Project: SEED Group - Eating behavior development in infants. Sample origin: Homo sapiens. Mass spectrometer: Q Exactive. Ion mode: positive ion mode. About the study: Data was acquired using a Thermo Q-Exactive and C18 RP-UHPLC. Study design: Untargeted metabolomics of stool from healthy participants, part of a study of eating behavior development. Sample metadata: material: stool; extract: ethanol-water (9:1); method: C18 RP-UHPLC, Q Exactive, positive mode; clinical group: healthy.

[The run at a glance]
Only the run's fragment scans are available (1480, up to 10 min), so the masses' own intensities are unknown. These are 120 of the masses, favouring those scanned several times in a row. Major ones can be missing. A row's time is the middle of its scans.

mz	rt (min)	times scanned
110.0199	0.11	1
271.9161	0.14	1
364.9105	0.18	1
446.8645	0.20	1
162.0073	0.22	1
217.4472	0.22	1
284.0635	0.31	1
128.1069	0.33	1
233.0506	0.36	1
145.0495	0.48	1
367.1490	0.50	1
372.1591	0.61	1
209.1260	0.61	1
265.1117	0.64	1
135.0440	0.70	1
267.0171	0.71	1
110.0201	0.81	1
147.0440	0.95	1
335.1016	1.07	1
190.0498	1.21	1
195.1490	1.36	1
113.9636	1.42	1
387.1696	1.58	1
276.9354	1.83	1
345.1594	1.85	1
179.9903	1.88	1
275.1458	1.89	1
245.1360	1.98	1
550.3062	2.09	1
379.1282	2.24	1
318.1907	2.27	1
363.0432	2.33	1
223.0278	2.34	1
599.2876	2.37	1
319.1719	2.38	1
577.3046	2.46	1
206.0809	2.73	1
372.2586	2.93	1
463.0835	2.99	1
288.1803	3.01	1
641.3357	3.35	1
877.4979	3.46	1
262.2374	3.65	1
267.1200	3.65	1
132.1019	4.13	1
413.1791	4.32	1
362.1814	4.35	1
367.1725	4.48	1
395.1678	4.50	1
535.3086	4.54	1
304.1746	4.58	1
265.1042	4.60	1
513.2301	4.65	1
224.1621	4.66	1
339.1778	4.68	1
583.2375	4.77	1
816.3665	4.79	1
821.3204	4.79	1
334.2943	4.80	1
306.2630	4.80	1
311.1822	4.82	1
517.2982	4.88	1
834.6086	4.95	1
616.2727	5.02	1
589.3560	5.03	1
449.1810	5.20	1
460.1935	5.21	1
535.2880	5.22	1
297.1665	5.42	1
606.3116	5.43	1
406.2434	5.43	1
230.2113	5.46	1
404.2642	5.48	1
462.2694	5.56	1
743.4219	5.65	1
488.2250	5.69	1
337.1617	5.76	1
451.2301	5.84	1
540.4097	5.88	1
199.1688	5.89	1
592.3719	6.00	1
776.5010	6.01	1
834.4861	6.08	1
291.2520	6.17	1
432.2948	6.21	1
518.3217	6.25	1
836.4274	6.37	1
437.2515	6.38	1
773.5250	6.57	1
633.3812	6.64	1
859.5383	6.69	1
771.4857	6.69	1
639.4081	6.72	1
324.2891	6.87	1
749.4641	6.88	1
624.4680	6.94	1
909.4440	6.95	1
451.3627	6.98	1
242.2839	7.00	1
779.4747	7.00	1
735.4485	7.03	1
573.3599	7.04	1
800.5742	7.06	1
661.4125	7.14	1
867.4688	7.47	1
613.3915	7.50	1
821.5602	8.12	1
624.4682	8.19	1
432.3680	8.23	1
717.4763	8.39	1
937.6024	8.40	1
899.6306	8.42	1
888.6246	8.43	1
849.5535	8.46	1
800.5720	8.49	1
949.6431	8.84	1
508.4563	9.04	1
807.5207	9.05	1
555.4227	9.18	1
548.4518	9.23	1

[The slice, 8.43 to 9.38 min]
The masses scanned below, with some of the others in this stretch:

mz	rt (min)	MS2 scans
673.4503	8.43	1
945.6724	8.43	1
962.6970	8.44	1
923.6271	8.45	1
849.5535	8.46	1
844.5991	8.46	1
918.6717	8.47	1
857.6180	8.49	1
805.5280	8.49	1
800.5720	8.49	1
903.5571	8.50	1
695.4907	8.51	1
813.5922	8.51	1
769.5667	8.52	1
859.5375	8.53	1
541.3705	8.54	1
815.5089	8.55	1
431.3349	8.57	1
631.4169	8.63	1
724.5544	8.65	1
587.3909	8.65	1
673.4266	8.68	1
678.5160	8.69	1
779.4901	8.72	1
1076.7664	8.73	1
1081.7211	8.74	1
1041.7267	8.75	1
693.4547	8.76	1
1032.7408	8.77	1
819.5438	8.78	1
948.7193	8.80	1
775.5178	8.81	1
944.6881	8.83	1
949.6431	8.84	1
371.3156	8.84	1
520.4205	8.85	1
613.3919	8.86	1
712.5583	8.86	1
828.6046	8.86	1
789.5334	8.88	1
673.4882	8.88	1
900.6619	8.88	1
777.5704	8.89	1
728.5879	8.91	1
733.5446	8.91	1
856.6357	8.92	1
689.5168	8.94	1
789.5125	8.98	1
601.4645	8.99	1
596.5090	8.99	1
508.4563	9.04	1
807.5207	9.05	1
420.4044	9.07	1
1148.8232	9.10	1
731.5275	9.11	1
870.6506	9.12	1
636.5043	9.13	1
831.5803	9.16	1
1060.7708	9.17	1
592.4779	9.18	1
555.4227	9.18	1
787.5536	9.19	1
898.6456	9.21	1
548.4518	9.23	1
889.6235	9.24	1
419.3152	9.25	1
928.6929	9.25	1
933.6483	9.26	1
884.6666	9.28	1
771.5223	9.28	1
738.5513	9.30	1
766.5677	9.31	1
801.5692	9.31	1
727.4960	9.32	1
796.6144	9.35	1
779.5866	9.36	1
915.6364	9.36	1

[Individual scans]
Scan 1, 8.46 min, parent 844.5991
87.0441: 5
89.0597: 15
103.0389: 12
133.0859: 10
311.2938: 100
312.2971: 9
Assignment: [M+NH4]+ of C42H82O15; a weak lead is CCCCCCCCCCCCCCCCCC(=O)OCCOCCOCCOCCOCCOCCOCCOCCOCCOCCOCCOCC(=O)O or something close to it.
Fragment ions: 311.2938 C20H39O2+ | 103.0389 C4H7O3+ | 89.0597 C4H9O2+ | 87.0441 C4H7O2+

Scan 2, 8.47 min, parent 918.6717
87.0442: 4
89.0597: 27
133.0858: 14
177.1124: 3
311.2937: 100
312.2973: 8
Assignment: Likely CCCCCCCCCCCCCCCCCC(=O)OCCOCCOCCOCCOCCOCCOCCOCCOCCOCCOCCOCCOCCOCCO or a close isomer (C46H92O16, [M+NH4]+).
Fragment ions: 311.2937 C20H39O2+ | 89.0597 C4H9O2+

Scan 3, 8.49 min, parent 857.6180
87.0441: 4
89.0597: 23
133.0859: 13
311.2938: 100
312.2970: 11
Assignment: Best ion formula, uncertain: C44H89O15+.
Fragment ions: 311.2938 C20H39O2+ | 89.0597 C4H9O2+

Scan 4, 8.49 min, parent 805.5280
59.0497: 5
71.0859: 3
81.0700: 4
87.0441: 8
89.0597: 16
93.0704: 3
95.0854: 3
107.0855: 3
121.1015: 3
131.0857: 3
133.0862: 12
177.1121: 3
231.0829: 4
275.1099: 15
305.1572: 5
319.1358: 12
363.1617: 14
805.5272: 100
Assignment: Likely formula C40H78O14 ([M+Na]+, ion C40H78NaO14+). A better scan would help confirm this.
Ranked candidates for C40H78O14 [M+Na]+: CCCCCCCCCCCCCCCCCC(=O)OCCOCCOCCOCCOCCOCCOCCOCCOCCOCCOCC(=O)O (0.39) | none of these (0.61)
Fragment ions: 805.5272 C40H78NaO14+ (precursor) | 363.1617 C14H28NaO9+ | 319.1358 C12H24NaO8+ | 305.1572 C12H26NaO7+ | 275.1099 C10H20NaO7+ | 231.0829 C8H16NaO6+ | 177.1121 C8H17O4+ | 131.0857 C10H11+ | 121.1015 C9H13+ | 107.0855 C8H11+ | 95.0854 C7H11+ | 93.0704 C7H9+ | 89.0597 C4H9O2+ | 87.0441 C4H7O2+ | 81.0700 C6H9+ | 71.0859 C5H11+ | 59.0497 C3H7O+

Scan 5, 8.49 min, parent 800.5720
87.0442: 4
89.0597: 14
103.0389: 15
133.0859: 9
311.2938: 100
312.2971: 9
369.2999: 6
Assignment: Elutes with scan 4, and the two masses fit one molecule, C40H78O14, as [M+Na]+ there and [M+NH4]+ here. Likely CCCCCCCCCCCCCCCCCC(=O)OCCOCCOCCOCCOCCOCCOCCOCCOCCOCCOCC(=O)O or a close isomer (C40H78O14, [M+NH4]+).
Fragment ions: 369.2999 C22H41O4+ | 311.2938 C20H39O2+ | 103.0389 C4H7O3+ | 89.0597 C4H9O2+ | 87.0442 C4H7O2+

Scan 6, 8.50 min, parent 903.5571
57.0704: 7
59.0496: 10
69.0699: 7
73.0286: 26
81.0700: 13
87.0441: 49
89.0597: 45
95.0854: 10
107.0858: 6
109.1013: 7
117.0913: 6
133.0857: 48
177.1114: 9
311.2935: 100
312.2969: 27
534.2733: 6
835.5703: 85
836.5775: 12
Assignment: Fragments with one fitting formula: 117.0913 C6H13O2+, 109.1013 C8H13+, 107.0858 C8H11+, 95.0854 C7H11+, 89.0597 C4H9O2+, 87.0441 C4H7O2+, 81.0700 C6H9+, 73.0286 C3H5O2+, 69.0699 C5H9+, 59.0496 C3H7O+, 57.0704 C4H9+.

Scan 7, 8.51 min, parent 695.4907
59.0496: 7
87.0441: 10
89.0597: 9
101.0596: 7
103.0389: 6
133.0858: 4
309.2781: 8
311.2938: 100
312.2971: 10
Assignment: Likely CCCCCCCCCCCCCCCCCC(=O)OCCOCCOCCOCCOCCOCCOCCOCCOCC(=O)O or a close isomer (C36H70O12, [M+H]+).
Fragment ions: 311.2938 C20H39O2+ | 309.2781 C20H37O2+ | 103.0389 C4H7O3+ | 101.0596 C5H9O2+ | 89.0597 C4H9O2+ | 87.0441 C4H7O2+ | 59.0496 C3H7O+

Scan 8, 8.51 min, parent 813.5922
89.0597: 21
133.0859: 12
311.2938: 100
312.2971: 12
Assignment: [M+H]+ of C42H84O14; a weak lead is CCCCCCCCCCCCCCCCCC(=O)OCCOCCOCCOCCOCCOCCOCCOCCOCCOCCOCCOCCO or something close to it.
Fragment ions: 311.2938 C20H39O2+ | 89.0597 C4H9O2+

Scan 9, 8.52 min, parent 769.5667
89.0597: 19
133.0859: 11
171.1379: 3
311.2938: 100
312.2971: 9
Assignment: [M+H]+ of C40H80O13; a weak lead is CCCCCCCCCCCCCCCCCC(=O)OCCOCCOCCOCCOCCOCCOCCOCCOCCOCCOCCO or something close to it.
Fragment ions: 311.2938 C20H39O2+ | 89.0597 C4H9O2+

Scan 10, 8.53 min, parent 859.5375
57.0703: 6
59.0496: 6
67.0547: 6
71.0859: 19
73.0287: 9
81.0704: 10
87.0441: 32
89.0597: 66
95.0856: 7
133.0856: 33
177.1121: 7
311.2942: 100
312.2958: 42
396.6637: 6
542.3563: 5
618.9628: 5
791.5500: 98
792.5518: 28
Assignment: Fragments with one fitting formula: 95.0856 C7H11+, 89.0597 C4H9O2+, 87.0441 C4H7O2+, 81.0704 C6H9+, 73.0287 C3H5O2+, 71.0859 C5H11+, 67.0547 C5H7+, 59.0496 C3H7O+, 57.0703 C4H9+.

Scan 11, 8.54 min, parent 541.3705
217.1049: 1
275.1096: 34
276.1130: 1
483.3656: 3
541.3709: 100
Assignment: Likely CCCCCCCCCCCCCCCCCC(=O)OCCOCCOCCOCCOCC(=O)O or a close isomer (C28H54O8, [M+Na]+).
Fragment ions: 541.3709 C28H54NaO8+ (precursor) | 483.3656 C26H52NaO6+ (loss of C2H2O2) | 275.1096 C10H20NaO7+ | 217.1049 C8H18NaO5+

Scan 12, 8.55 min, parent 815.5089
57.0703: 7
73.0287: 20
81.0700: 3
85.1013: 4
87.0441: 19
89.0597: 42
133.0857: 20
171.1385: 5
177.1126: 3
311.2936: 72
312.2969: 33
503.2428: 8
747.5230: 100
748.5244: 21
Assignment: Fragments with one fitting formula: 89.0597 C4H9O2+, 87.0441 C4H7O2+, 73.0287 C3H5O2+, 57.0703 C4H9+.

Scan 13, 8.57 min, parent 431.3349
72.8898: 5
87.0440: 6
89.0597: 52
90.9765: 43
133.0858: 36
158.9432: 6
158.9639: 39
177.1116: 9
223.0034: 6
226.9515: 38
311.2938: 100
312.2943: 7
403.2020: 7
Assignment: Likely formula C24H46O6 ([M+H]+, ion C24H47O6+).
Ranked candidates for C24H46O6 [M+H]+: Sorbitan stearate, CCCCCCCCCCCCCCCCCC(=O)OCC(O)C1OCC(O)C1O (0.10) | 2-[2-(2-octadecanoyloxyethoxy)ethoxy]acetic acid, CCCCCCCCCCCCCCCCCC(=O)OCCOCCOCC(=O)O (0.09) | none of these (0.81)
Fragment ions: 311.2938 C20H39O2+ | 87.0440 C4H7O2+

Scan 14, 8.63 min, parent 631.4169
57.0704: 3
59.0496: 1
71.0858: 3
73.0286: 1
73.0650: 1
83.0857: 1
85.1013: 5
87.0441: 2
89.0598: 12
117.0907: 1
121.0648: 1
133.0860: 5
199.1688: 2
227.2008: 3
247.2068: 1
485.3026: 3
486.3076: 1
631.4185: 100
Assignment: Fragments with one fitting formula: 121.0648 C8H9O+, 117.0907 C6H13O2+, 89.0598 C4H9O2+, 87.0441 C4H7O2+, 85.1013 C6H13+, 83.0857 C6H11+, 73.0650 C4H9O+, 73.0286 C3H5O2+, 71.0858 C5H11+, 59.0496 C3H7O+, 57.0704 C4H9+.

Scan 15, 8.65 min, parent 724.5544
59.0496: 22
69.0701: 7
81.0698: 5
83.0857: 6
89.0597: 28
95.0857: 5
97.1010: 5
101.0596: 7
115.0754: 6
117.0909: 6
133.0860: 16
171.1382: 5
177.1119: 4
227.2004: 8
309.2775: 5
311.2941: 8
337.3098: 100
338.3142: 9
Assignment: Fragments with one fitting formula: 117.0909 C6H13O2+, 115.0754 C6H11O2+, 101.0596 C5H9O2+, 89.0597 C4H9O2+, 83.0857 C6H11+, 69.0701 C5H9+, 59.0496 C3H7O+.

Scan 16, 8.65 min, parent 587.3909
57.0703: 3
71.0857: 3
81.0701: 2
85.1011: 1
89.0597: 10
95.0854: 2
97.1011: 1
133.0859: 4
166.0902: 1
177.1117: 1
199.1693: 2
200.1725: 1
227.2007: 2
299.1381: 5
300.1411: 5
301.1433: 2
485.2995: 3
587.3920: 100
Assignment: Fragments with one fitting formula: 97.1011 C7H13+, 95.0854 C7H11+, 89.0597 C4H9O2+, 85.1011 C6H13+, 81.0701 C6H9+, 71.0857 C5H11+, 57.0703 C4H9+. Formula candidates: C30H55N2O9+ 0.11.

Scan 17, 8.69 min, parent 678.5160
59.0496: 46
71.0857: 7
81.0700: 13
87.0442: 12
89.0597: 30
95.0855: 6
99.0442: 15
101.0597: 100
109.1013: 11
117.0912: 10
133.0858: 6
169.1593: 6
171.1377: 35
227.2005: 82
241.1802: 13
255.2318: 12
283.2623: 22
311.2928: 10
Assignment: Fragments with one fitting formula: 171.1377 C10H19O2+, 117.0912 C6H13O2+, 109.1013 C8H13+, 101.0597 C5H9O2+, 99.0442 C5H7O2+, 95.0855 C7H11+, 89.0597 C4H9O2+, 87.0442 C4H7O2+, 81.0700 C6H9+, 71.0857 C5H11+, 59.0496 C3H7O+. Formula candidates: C36H72NO10+ 0.35.

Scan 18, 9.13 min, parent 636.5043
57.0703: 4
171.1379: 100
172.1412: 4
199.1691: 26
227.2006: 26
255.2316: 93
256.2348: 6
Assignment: Likely formula C34H66O9 ([M+NH4]+, ion C34H70NO9+).
Ranked candidates for C34H66O9 [M+NH4]+: CCCCCCCCCCCCCC(=O)OCCOCCOCCOCCOCCOCCOC(=O)CCCCCCC (in silico) (0.20) | CCCCCCCCCCCC(=O)OCCOCCOCCOCCOCCOCCOC(=O)CCCCCCCCC (0.03) | none of these (0.77)
Fragment ions: 255.2316 C16H31O2+ | 227.2006 C14H27O2+ | 199.1691 C12H23O2+ | 171.1379 C10H19O2+ | 57.0703 C4H9+

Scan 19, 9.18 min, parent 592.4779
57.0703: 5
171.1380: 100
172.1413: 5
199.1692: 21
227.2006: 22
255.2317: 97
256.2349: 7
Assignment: Likely formula C32H62O8 ([M+NH4]+, ion C32H66NO8+). Likely class: Glycerolipids.
Ranked candidates for C32H62O8 [M+NH4]+: CCCCCCCCCCCCCC(=O)OCCOCCOCCOCCOCCOC(=O)CCCCCCC (in silico) (0.20) | CCCCCCCCCCCC(=O)OCCOCCOCCOCCOCCOC(=O)CCCCCCCCC (0.04) | none of these (0.76)
Fragment ions: 255.2317 C16H31O2+ | 227.2006 C14H27O2+ | 199.1692 C12H23O2+ | 171.1380 C10H19O2+ | 57.0703 C4H9+

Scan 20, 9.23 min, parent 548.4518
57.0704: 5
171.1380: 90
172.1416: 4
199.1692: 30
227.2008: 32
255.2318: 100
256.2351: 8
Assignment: The ion is C30H62NO7+.
Fragment ions: 255.2318 C16H31O2+ | 227.2008 C14H27O2+ | 199.1692 C12H23O2+ | 171.1380 C10H19O2+ | 57.0704 C4H9+

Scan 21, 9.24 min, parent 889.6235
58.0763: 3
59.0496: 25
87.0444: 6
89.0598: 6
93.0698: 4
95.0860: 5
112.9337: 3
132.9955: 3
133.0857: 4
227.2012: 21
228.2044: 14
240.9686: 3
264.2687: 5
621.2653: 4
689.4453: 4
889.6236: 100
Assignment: [M+Na]+ of C46H90O14; a weak lead is CCCCCCCCCCCC(=O)OCCOCCOCCOCCOCCOCCOCCOCCOCCOCCOCCOC(=O)CCCCCCCCCCC or something close to it.
Fragment ions: 889.6236 C46H90NaO14+ (precursor) | 689.4453 C34H66NaO12+ | 227.2012 C14H27O2+ | 95.0860 C7H11+ | 93.0698 C7H9+ | 89.0598 C4H9O2+ | 87.0444 C4H7O2+ | 59.0496 C3H7O+

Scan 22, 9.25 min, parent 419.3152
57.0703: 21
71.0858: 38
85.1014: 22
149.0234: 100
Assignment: C26H43O4+ fits the precursor's mass; [M+H]+ of C26H42O4. Structure not assigned.
Fragment ions: 149.0234 C8H5O3+ | 85.1014 C6H13+ | 71.0858 C5H11+ | 57.0703 C4H9+

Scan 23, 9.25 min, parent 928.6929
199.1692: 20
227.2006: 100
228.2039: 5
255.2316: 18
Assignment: [M+NH4]+ of C48H94O15; a weak lead is CCCCCCCCCCCC(=O)OCCOCCOCCOCCOCCOCCOCCOCCOCCOCCOCCOCCOC(=O)CCCCCCCCCCC or something close to it. Likely class: Glycerolipids.
Fragment ions: 255.2316 C16H31O2+ | 227.2006 C14H27O2+ | 199.1692 C12H23O2+

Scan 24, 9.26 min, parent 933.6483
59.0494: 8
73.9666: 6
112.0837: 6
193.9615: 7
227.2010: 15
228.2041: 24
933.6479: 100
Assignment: Elutes with scan 23, and together they fit one molecule, C48H94O15, as [M+NH4]+ there and [M+Na]+ here. The ion is then C48H94NaO15+.

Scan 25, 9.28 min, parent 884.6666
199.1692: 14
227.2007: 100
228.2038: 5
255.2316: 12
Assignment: Comes out with scan 21, and the two masses fit one molecule, C46H90O14, as [M+Na]+ there and [M+NH4]+ here. That would make the ion C46H94NO14+.
Fragment ions: 255.2316 C16H31O2+ | 227.2007 C14H27O2+ | 199.1692 C12H23O2+

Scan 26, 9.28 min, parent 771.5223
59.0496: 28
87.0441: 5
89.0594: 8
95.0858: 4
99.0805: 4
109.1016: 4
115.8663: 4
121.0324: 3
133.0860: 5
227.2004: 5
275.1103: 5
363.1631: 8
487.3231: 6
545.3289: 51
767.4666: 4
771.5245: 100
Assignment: Best ion formula, uncertain: C40H76NaO12+.
Fragment ions: 771.5245 C40H76NaO12+ (precursor) | 545.3289 C26H50NaO10+ | 487.3231 C24H48NaO8+ | 363.1631 C14H28NaO9+ | 275.1103 C10H20NaO7+ | 227.2004 C14H27O2+ | 109.1016 C8H13+ | 99.0805 C6H11O+ | 95.0858 C7H11+ | 89.0594 C4H9O2+ | 87.0441 C4H7O2+ | 59.0496 C3H7O+

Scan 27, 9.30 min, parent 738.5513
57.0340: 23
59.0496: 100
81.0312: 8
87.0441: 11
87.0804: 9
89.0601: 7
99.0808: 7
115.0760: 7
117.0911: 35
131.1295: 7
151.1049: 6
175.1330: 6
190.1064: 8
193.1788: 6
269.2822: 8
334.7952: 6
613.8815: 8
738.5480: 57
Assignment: Fragments with one fitting formula: 131.1295 C5H15N4+, 117.0911 C6H13O2+, 99.0808 C6H11O+, 89.0601 C4H9O2+, 87.0804 C5H11O+, 87.0441 C4H7O2+, 59.0496 C3H7O+, 57.0340 C3H5O+.

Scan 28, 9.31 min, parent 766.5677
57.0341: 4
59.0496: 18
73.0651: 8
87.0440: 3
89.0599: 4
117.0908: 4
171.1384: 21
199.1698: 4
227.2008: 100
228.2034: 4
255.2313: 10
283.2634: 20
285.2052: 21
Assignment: Fragments with one fitting formula: 171.1384 C10H19O2+, 73.0651 C4H9O+, 59.0496 C3H7O+.

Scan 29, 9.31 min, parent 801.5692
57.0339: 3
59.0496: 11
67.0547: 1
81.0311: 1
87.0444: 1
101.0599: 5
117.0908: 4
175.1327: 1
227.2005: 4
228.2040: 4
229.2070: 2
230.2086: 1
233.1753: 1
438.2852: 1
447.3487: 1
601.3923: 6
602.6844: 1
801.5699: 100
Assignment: [M+Na]+ of C42H82O12; a weak lead is CCCCCCCCCCCC(=O)OCCOCCOCCOCCOCCOCCOCCOCCOCCOC(=O)CCCCCCCCCCC or something close to it. This ion alone may not settle the call.
Fragment ions: 801.5699 C42H82NaO12+ (precursor) | 601.3923 C30H58NaO10+ | 233.1753 C12H25O4+ | 227.2005 C14H27O2+ | 175.1327 C9H19O3+ | 117.0908 C6H13O2+ | 101.0599 C5H9O2+ | 87.0444 C4H7O2+ | 81.0311 C3H6NaO+ | 67.0547 C5H7+ | 59.0496 C3H7O+ | 57.0339 C3H5O+

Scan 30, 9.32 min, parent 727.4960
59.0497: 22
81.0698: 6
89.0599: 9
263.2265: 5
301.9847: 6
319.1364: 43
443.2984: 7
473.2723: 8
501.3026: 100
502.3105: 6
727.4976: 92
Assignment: Fragments with one fitting formula: 89.0599 C4H9O2+, 81.0698 C6H9+, 59.0497 C3H7O+.

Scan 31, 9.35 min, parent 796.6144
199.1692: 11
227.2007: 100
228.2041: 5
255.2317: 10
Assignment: Comes out with scan 29, and the two masses fit one molecule, C42H82O12, as [M+Na]+ there and [M+NH4]+ here. [M+NH4]+ of C42H82O12; a weak lead is CCCCCCCCCCCC(=O)OCCOCCOCCOCCOCCOCCOCCOCCOCCOC(=O)CCCCCCCCCCC or something close to it.
Fragment ions: 255.2317 C16H31O2+ | 227.2007 C14H27O2+ | 199.1692 C12H23O2+

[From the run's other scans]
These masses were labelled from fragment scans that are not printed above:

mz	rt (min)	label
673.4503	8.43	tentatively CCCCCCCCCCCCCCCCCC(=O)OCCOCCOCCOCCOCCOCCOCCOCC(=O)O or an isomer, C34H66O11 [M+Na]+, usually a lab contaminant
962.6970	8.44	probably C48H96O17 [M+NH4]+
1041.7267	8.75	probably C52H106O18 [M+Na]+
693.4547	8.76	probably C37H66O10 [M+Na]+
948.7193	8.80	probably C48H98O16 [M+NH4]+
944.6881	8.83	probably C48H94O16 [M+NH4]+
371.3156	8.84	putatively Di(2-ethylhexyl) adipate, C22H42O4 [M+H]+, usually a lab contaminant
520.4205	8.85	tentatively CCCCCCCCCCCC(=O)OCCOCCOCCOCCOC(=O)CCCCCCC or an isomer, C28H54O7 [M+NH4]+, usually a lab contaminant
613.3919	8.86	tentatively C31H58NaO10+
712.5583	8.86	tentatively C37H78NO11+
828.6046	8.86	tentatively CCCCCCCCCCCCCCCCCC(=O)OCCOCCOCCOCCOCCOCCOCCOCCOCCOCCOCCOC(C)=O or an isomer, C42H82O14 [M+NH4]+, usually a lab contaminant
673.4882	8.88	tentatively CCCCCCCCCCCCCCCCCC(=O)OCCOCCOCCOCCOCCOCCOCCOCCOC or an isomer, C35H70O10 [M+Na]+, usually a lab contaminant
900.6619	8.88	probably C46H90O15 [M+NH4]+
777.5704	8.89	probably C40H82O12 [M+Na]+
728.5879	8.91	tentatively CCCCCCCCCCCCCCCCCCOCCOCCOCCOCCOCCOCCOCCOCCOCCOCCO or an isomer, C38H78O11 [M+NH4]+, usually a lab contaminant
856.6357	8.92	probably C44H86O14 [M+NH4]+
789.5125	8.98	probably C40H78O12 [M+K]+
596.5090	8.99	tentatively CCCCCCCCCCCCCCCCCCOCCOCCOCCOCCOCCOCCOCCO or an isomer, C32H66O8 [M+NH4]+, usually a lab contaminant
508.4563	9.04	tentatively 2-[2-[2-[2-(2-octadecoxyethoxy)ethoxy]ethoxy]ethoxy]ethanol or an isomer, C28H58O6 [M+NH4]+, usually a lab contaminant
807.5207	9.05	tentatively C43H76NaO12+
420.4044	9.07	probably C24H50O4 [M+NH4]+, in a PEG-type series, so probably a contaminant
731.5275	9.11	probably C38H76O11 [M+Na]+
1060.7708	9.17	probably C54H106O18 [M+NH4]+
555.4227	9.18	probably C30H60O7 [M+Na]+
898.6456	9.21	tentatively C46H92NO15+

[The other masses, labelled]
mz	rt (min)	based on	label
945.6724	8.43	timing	probably [M+H]+ of the molecule that gives 962.6970 (C48H96O17)
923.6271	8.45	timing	probably [M+Na]+ of the molecule that gives 918.6717 (C46H92O16), usually a lab contaminant
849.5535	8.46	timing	probably [M+Na]+ of the molecule that gives 844.5991 (C42H82O15), usually a lab contaminant
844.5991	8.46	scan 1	tentatively CCCCCCCCCCCCCCCCCC(=O)OCCOCCOCCOCCOCCOCCOCCOCCOCCOCCOCCOCC(=O)O or an isomer, C42H82O15 [M+NH4]+, usually a lab contaminant
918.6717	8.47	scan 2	likely CCCCCCCCCCCCCCCCCC(=O)OCCOCCOCCOCCOCCOCCOCCOCCOCCOCCOCCOCCOCCOCCO or an isomer, C46H92O16 [M+NH4]+, usually a lab contaminant
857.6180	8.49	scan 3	tentatively C44H89O15+
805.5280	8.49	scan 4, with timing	probably [M+Na]+ of the molecule that gives 800.5720 (C40H78O14), usually a lab contaminant
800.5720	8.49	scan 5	likely CCCCCCCCCCCCCCCCCC(=O)OCCOCCOCCOCCOCCOCCOCCOCCOCCOCCOCC(=O)O or an isomer, C40H78O14 [M+NH4]+, usually a lab contaminant
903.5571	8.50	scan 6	unassigned
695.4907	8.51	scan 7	likely CCCCCCCCCCCCCCCCCC(=O)OCCOCCOCCOCCOCCOCCOCCOCCOCC(=O)O or an isomer, C36H70O12 [M+H]+, usually a lab contaminant
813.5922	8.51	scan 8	tentatively CCCCCCCCCCCCCCCCCC(=O)OCCOCCOCCOCCOCCOCCOCCOCCOCCOCCOCCOCCO or an isomer, C42H84O14 [M+H]+, usually a lab contaminant
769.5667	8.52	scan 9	tentatively CCCCCCCCCCCCCCCCCC(=O)OCCOCCOCCOCCOCCOCCOCCOCCOCCOCCOCCO or an isomer, C40H80O13 [M+H]+, usually a lab contaminant
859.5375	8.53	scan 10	unassigned
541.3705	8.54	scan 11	likely CCCCCCCCCCCCCCCCCC(=O)OCCOCCOCCOCCOCC(=O)O or an isomer, C28H54O8 [M+Na]+, usually a lab contaminant
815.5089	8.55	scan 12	unassigned
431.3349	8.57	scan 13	probably C24H46O6 [M+H]+
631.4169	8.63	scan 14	unassigned
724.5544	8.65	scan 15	unassigned
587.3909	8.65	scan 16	unassigned
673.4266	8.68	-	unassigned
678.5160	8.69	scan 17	unassigned
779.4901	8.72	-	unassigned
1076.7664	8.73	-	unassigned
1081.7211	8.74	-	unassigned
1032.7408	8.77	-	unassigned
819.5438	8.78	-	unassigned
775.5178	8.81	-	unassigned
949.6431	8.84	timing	probably [M+Na]+ of the molecule that gives 944.6881 (C48H94O16)
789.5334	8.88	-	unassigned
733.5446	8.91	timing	probably [M+Na]+ of the molecule that gives 728.5879 (C38H78O11), usually a lab contaminant
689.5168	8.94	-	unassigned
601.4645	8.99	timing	probably [M+Na]+ of the molecule that gives 596.5090 (tentatively CCCCCCCCCCCCCCCCCCOCCOCCOCCOCCOCCOCCOCCO or an isomer), usually a lab contaminant
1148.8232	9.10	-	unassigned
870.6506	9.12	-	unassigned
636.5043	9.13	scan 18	probably C34H66O9 [M+NH4]+
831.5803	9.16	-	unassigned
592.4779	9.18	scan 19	probably C32H62O8 [M+NH4]+
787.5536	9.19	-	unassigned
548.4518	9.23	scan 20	C30H62NO7+
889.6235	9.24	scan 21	tentatively CCCCCCCCCCCC(=O)OCCOCCOCCOCCOCCOCCOCCOCCOCCOCCOCCOC(=O)CCCCCCCCCCC or an isomer, C46H90O14 [M+Na]+, usually a lab contaminant
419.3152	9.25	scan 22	probably C26H42O4 [M+H]+
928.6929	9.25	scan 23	tentatively CCCCCCCCCCCC(=O)OCCOCCOCCOCCOCCOCCOCCOCCOCCOCCOCCOCCOC(=O)CCCCCCCCCCC or an isomer, C48H94O15 [M+NH4]+, usually a lab contaminant
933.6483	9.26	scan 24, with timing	probably [M+Na]+ of the molecule that gives 928.6929 (C48H94O15), usually a lab contaminant
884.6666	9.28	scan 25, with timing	probably [M+NH4]+ of the molecule that gives 889.6235 (C46H90O14), usually a lab contaminant
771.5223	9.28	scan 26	tentatively C40H76NaO12+
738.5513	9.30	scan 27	unassigned
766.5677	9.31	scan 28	unassigned
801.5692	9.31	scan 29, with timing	probably [M+Na]+ of the molecule that gives 796.6144 (C42H82O12), usually a lab contaminant
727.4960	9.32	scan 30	unassigned
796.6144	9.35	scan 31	tentatively CCCCCCCCCCCC(=O)OCCOCCOCCOCCOCCOCCOCCOCCOCCOC(=O)CCCCCCCCCCC or an isomer, C42H82O12 [M+NH4]+, usually a lab contaminant
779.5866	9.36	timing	probably [M+H]+ of the molecule that gives 796.6144 (C42H82O12), usually a lab contaminant
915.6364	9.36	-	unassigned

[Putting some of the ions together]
- At 8.44 min, 2 masses probably come from one molecule, C48H96O17: 962.6970 [M+NH4]+ and 945.6724 [M+H]+.
- At 8.46 min, 2 masses probably come from one molecule, tentatively CCCCCCCCCCCCCCCCCC(=O)OCCOCCOCCOCCOCCOCCOCCOCCOCCOCCOCCOCC(=O)O or an isomer (C42H82O15), usually a lab contaminant: 844.5991 [M+NH4]+ and 849.5535 [M+Na]+.
- At 8.47 min, 2 masses probably come from one molecule, likely CCCCCCCCCCCCCCCCCC(=O)OCCOCCOCCOCCOCCOCCOCCOCCOCCOCCOCCOCCOCCOCCO or an isomer (C46H92O16), usually a lab contaminant: 918.6717 [M+NH4]+ and 923.6271 [M+Na]+.
- At 8.49 min, 2 masses probably come from one molecule, likely CCCCCCCCCCCCCCCCCC(=O)OCCOCCOCCOCCOCCOCCOCCOCCOCCOCCOCC(=O)O or an isomer (C40H78O14), usually a lab contaminant: 800.5720 [M+NH4]+ and 805.5280 [M+Na]+.
- At 8.83 min, 2 masses probably come from one molecule, C48H94O16: 944.6881 [M+NH4]+ and 949.6431 [M+Na]+.
- At 8.91 min, 2 masses probably come from one molecule, tentatively CCCCCCCCCCCCCCCCCCOCCOCCOCCOCCOCCOCCOCCOCCOCCOCCO or an isomer (C38H78O11), usually a lab contaminant: 728.5879 [M+NH4]+ and 733.5446 [M+Na]+.
- At 8.99 min, 2 masses probably come from one molecule, tentatively CCCCCCCCCCCCCCCCCCOCCOCCOCCOCCOCCOCCOCCO or an isomer (C32H66O8), usually a lab contaminant: 596.5090 [M+NH4]+ and 601.4645 [M+Na]+.
- At 9.24 min, 2 masses probably come from one molecule, tentatively CCCCCCCCCCCC(=O)OCCOCCOCCOCCOCCOCCOCCOCCOCCOCCOCCOC(=O)CCCCCCCCCCC or an isomer (C46H90O14), usually a lab contaminant: 889.6235 [M+Na]+ and 884.6666 [M+NH4]+.
- At 9.25 min, 2 masses probably come from one molecule, tentatively CCCCCCCCCCCC(=O)OCCOCCOCCOCCOCCOCCOCCOCCOCCOCCOCCOCCOC(=O)CCCCCCCCCCC or an isomer (C48H94O15), usually a lab contaminant: 928.6929 [M+NH4]+ and 933.6483 [M+Na]+.
- At 9.35 min, 3 masses probably come from one molecule, tentatively CCCCCCCCCCCC(=O)OCCOCCOCCOCCOCCOCCOCCOCCOCCOC(=O)CCCCCCCCCCC or an isomer (C42H82O12), usually a lab contaminant: 796.6144 [M+NH4]+, 779.5866 [M+H]+ and 801.5692 [M+Na]+.